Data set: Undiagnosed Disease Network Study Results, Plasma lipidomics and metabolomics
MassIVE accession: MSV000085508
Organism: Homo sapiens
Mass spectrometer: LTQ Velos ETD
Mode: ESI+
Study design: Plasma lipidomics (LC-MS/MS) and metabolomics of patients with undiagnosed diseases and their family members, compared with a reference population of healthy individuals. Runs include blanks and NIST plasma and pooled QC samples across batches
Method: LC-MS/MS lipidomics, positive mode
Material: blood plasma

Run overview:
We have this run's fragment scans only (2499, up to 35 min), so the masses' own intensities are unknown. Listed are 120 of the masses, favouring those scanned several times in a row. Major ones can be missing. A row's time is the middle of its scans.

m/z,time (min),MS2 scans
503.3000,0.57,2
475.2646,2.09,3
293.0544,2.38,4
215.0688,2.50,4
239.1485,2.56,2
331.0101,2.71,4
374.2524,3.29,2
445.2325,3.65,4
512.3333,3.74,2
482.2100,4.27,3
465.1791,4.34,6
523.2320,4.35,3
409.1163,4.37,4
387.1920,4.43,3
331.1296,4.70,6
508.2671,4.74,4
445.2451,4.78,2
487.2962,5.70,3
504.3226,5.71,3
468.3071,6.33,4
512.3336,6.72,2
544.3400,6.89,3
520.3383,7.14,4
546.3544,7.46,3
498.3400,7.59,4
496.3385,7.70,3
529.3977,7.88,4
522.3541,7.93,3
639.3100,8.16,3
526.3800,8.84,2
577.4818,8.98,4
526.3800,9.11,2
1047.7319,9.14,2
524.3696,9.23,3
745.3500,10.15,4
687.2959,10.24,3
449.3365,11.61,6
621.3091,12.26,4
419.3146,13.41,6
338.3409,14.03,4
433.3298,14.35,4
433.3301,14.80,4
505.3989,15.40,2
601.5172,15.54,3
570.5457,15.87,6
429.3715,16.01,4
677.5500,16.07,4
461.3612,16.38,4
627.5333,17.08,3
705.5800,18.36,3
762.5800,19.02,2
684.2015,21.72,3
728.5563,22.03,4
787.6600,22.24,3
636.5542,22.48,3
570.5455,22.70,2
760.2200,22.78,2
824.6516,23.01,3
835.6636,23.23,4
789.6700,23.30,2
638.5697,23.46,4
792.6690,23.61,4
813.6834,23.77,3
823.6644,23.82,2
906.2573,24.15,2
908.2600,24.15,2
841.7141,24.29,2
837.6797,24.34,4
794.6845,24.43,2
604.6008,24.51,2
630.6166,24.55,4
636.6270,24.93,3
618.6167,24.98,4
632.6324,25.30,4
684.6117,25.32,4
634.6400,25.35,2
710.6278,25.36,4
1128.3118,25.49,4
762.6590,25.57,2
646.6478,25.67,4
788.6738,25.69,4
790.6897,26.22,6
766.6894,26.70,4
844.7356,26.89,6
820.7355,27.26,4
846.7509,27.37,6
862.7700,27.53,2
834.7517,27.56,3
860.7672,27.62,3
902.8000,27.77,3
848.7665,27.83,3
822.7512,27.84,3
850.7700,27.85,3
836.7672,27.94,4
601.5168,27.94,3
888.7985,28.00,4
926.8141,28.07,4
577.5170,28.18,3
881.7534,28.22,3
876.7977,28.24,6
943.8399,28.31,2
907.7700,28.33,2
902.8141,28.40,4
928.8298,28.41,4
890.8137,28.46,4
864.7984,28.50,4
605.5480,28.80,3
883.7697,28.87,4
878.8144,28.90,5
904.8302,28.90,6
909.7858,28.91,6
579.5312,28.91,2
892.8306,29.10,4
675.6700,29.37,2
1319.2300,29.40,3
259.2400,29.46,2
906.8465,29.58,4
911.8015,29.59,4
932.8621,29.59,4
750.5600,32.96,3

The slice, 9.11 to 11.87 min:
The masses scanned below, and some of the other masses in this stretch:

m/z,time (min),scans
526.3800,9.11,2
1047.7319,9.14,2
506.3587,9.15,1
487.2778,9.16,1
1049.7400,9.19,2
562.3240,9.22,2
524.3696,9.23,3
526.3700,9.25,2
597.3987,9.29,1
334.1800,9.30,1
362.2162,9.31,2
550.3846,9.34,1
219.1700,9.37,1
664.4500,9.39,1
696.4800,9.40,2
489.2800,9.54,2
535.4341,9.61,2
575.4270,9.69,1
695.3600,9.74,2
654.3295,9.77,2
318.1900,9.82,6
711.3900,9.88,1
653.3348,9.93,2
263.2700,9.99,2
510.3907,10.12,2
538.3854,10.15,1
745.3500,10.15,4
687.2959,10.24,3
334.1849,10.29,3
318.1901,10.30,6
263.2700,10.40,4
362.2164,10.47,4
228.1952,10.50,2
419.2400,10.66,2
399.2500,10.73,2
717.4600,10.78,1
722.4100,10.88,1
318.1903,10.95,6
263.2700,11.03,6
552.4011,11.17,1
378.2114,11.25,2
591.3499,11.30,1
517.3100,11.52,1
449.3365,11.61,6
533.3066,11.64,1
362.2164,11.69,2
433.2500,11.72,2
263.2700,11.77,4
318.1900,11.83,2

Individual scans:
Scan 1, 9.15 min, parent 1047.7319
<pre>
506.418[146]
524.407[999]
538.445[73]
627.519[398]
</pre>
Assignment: Ion formula C52H109N2O14P2+; adduct and structure open. A better scan would help confirm this. Much of the strong signal is not assigned to this ion.

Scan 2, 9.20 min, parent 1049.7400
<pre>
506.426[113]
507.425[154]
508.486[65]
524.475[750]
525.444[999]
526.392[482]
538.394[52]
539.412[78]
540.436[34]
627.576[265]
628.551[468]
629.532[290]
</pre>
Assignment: Ion formula C52H109N2O14P2+; adduct and structure open. What was isolated is the M+2 isotope of that ion.

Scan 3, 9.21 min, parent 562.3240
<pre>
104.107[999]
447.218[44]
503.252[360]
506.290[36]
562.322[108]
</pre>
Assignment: Neutral losses: C3H9N to 503.252. Tentatively the lipid LPC 18:0 (C26H54NO7P, [M+K]+). Estimated probability 0.69.

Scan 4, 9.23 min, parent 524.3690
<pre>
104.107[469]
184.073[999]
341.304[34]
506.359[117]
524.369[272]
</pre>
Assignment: Elutes with scan 3, and the two masses fit one molecule, C26H54NO7P, as [M+K]+ there and [M+H]+ here. Peaks explained: 506.359 C26H53NO6P+, 184.073 C5H15NO4P+, 104.107 C5H14NO+. lysophosphatidylcholine; LPC 18:0; C26H54NO7P; [M+H]+.

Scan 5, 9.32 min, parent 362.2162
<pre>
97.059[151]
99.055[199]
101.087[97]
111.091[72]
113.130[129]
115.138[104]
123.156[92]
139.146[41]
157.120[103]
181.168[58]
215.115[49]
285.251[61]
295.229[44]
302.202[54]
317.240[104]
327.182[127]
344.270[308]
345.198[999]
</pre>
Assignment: Ion formula C17H32NO7+; adduct and structure open. A better scan would help confirm this.

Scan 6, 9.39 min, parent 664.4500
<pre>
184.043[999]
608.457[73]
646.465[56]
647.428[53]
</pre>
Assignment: Best ion formula, uncertain: C34H67NO9P+. A better scan would help confirm this. Estimated probability 0.68.

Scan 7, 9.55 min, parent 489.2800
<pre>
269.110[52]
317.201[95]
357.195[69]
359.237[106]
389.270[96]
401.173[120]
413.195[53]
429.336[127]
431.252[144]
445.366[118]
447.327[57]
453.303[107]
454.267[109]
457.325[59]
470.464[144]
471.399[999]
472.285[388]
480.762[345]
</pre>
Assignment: Best ion formula, uncertain: C26H42NaO7+. A better scan would help confirm this.

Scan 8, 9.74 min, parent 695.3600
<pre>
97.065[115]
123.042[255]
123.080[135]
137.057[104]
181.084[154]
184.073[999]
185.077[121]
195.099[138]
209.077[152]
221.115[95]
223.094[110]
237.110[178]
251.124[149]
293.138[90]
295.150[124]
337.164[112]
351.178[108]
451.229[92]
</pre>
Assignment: Small ions: 97.065 C6H9O+.

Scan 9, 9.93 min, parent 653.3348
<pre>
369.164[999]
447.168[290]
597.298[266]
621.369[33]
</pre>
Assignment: Formula candidates: C43H45N2O4+ 0.26.

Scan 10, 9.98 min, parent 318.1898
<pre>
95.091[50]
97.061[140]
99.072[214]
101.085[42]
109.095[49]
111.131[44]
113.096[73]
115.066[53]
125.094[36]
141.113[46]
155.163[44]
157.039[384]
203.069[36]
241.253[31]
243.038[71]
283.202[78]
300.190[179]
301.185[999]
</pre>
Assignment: Ion formula C15H28NO6+; adduct and structure open. A better scan would help confirm this. Much of the strong signal is not assigned to this ion.

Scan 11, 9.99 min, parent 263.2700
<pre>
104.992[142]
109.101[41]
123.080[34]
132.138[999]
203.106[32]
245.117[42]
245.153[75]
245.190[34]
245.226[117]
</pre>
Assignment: Best ion formula, uncertain: C14H35N2O2+. Estimated probability 0.74.

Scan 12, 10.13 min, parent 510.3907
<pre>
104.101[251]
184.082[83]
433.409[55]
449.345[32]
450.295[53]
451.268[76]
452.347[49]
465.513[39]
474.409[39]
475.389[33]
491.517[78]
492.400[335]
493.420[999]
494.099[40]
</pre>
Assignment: Best ion formula, uncertain: C26H57NO6P+.

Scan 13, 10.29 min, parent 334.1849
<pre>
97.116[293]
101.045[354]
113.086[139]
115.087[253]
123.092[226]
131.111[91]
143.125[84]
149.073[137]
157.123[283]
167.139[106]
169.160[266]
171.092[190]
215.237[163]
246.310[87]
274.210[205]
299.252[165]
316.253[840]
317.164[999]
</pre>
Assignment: Small ions: 123.092 C7H11N2+, 115.087 C5H11N2O+.

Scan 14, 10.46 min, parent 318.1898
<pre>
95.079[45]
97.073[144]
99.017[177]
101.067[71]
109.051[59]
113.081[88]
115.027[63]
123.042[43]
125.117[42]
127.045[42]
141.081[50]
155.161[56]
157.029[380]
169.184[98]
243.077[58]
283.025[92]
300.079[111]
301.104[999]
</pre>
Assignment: Ion formula C15H28NO6+; adduct and structure open. A better scan would help confirm this. Much of the strong signal is not assigned to this ion.

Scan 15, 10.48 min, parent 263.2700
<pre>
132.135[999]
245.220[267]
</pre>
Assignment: Best ion formula, uncertain: C14H35N2O2+. A better scan would help confirm this. Much of the strong signal is not assigned to this ion.

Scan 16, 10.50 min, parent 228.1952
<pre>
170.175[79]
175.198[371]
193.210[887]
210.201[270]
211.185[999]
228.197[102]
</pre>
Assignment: Best ion formula, uncertain: C13H26NO2+. Much of the strong signal is not assigned to this ion.

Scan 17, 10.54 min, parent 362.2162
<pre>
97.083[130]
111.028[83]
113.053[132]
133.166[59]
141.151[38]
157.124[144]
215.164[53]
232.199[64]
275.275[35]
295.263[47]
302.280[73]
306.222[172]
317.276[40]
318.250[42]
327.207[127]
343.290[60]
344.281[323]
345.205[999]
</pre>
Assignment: Ion formula C17H32NO7+; adduct and structure open. A better scan would help confirm this.

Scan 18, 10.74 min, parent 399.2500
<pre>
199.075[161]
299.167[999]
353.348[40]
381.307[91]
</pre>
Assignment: Ion formula C18H40O7P+; adduct and structure open. A better scan would help confirm this. Much of the strong signal is not assigned to this ion.

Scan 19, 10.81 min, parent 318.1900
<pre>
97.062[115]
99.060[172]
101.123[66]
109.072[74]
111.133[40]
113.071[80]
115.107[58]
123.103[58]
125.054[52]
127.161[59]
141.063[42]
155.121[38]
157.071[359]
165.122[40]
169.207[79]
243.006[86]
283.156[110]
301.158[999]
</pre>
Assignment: Ion formula C15H28NO6+; adduct and structure open. A better scan would help confirm this. Much of the strong signal is not assigned to this ion.

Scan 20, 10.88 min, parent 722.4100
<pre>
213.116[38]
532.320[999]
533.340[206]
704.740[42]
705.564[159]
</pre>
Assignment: Best ion formula, uncertain: C42H57N3NaO6+. A better scan would help confirm this. Estimated probability 0.65.

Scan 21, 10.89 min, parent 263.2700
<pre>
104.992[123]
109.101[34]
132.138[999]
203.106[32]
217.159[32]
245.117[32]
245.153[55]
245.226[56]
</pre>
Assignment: Best ion formula, uncertain: C14H35N2O2+. Estimated probability 0.74.

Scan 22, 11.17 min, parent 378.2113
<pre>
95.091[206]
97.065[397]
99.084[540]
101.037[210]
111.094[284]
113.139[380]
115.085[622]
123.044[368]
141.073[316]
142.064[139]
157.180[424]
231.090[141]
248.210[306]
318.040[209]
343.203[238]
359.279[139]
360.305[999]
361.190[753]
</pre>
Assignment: Small ions: 123.044 C7H7O2+, 97.065 C6H9O+.

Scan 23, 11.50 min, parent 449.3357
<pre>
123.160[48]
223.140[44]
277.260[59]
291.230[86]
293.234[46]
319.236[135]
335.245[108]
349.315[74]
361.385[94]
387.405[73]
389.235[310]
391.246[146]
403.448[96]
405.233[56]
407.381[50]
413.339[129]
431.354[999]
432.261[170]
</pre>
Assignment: Best ion formula, uncertain: C26H45N2O4+. A better scan would help confirm this.

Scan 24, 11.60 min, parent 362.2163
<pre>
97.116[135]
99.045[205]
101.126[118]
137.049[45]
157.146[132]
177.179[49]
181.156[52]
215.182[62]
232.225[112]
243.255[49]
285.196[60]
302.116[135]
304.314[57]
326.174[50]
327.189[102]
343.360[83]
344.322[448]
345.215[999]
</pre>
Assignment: Ion formula C17H32NO7+; adduct and structure open. A better scan would help confirm this.

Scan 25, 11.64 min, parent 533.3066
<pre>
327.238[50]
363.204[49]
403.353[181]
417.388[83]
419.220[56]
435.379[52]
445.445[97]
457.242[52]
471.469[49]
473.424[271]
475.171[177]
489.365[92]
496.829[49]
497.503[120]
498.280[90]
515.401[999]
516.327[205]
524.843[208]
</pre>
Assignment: Best ion formula, uncertain: C30H45O8+. A better scan would help confirm this.

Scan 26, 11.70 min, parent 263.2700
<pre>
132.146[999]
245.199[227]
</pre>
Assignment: Best ion formula, uncertain: C14H35N2O2+. A better scan would help confirm this. Much of the strong signal is not assigned to this ion.

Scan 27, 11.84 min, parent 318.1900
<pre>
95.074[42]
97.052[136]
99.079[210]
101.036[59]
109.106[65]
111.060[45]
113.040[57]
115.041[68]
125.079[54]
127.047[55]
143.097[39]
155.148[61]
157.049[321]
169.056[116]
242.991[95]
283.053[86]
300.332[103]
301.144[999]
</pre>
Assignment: Ion formula C15H28NO6+; adduct and structure open. A better scan would help confirm this. Much of the strong signal is not assigned to this ion.

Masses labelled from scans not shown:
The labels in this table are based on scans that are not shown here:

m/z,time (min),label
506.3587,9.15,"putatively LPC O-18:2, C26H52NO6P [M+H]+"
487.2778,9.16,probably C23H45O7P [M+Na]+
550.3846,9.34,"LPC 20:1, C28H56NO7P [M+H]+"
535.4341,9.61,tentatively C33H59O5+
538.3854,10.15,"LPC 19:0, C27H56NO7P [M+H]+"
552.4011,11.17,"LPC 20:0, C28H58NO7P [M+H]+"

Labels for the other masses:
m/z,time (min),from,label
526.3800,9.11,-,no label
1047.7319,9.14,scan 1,probably C52H109N2O14P2+ (the spectrum may be mixed)
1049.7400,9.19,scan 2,perhaps an isotope peak of C52H109N2O14P2+
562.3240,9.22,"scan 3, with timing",probably [M+K]+ of the molecule that gives 524.3696 (LPC 18:0)
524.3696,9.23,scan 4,"LPC 18:0, C26H54NO7P [M+H]+"
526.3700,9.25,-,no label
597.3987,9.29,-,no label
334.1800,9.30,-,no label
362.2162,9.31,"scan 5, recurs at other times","probably C17H32NO7+ (perhaps background, or a peak's tail)"
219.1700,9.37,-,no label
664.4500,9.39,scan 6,tentatively C34H67NO9P+
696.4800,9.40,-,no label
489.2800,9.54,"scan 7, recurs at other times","tentatively C26H42NaO7+ (perhaps background, or a peak's tail)"
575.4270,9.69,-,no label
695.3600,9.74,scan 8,no label
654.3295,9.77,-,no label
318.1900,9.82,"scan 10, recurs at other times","probably C15H28NO6+ (the spectrum may be mixed) (perhaps background, or a peak's tail)"
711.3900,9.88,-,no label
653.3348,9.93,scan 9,no label
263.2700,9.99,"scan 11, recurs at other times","tentatively C14H35N2O2+ (perhaps background, or a peak's tail)"
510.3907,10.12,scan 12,tentatively C26H57NO6P+
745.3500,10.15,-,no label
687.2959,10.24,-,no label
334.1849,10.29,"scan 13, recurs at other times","no label (perhaps background, or a peak's tail)"
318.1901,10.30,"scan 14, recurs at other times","probably C15H28NO6+ (the spectrum may be mixed) (perhaps background, or a peak's tail)"
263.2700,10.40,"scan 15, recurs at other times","tentatively C14H35N2O2+ (the spectrum may be mixed) (perhaps background, or a peak's tail)"
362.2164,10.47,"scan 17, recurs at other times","probably C17H32NO7+ (perhaps background, or a peak's tail)"
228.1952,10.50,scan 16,tentatively C13H26NO2+ (the spectrum may be mixed)
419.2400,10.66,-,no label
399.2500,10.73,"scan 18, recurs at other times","probably C18H40O7P+ (the spectrum may be mixed) (perhaps background, or a peak's tail)"
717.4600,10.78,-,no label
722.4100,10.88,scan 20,tentatively C42H57N3NaO6+
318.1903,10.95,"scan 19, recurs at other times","probably C15H28NO6+ (the spectrum may be mixed) (perhaps background, or a peak's tail)"
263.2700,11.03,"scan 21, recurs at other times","tentatively C14H35N2O2+ (perhaps background, or a peak's tail)"
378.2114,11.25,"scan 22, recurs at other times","no label (perhaps background, or a peak's tail)"
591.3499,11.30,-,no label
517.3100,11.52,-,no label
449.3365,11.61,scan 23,tentatively C26H45N2O4+
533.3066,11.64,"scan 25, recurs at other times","tentatively C30H45O8+ (perhaps background, or a peak's tail)"
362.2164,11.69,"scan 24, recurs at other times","probably C17H32NO7+ (perhaps background, or a peak's tail)"
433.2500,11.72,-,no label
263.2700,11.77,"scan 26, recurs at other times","tentatively C14H35N2O2+ (the spectrum may be mixed) (perhaps background, or a peak's tail)"
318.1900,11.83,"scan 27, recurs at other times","probably C15H28NO6+ (the spectrum may be mixed) (perhaps background, or a peak's tail)"

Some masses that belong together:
- At 9.23 min, 2 masses probably come from one molecule, LPC 18:0 (C26H54NO7P): 524.3696 [M+H]+ and 562.3240 [M+K]+.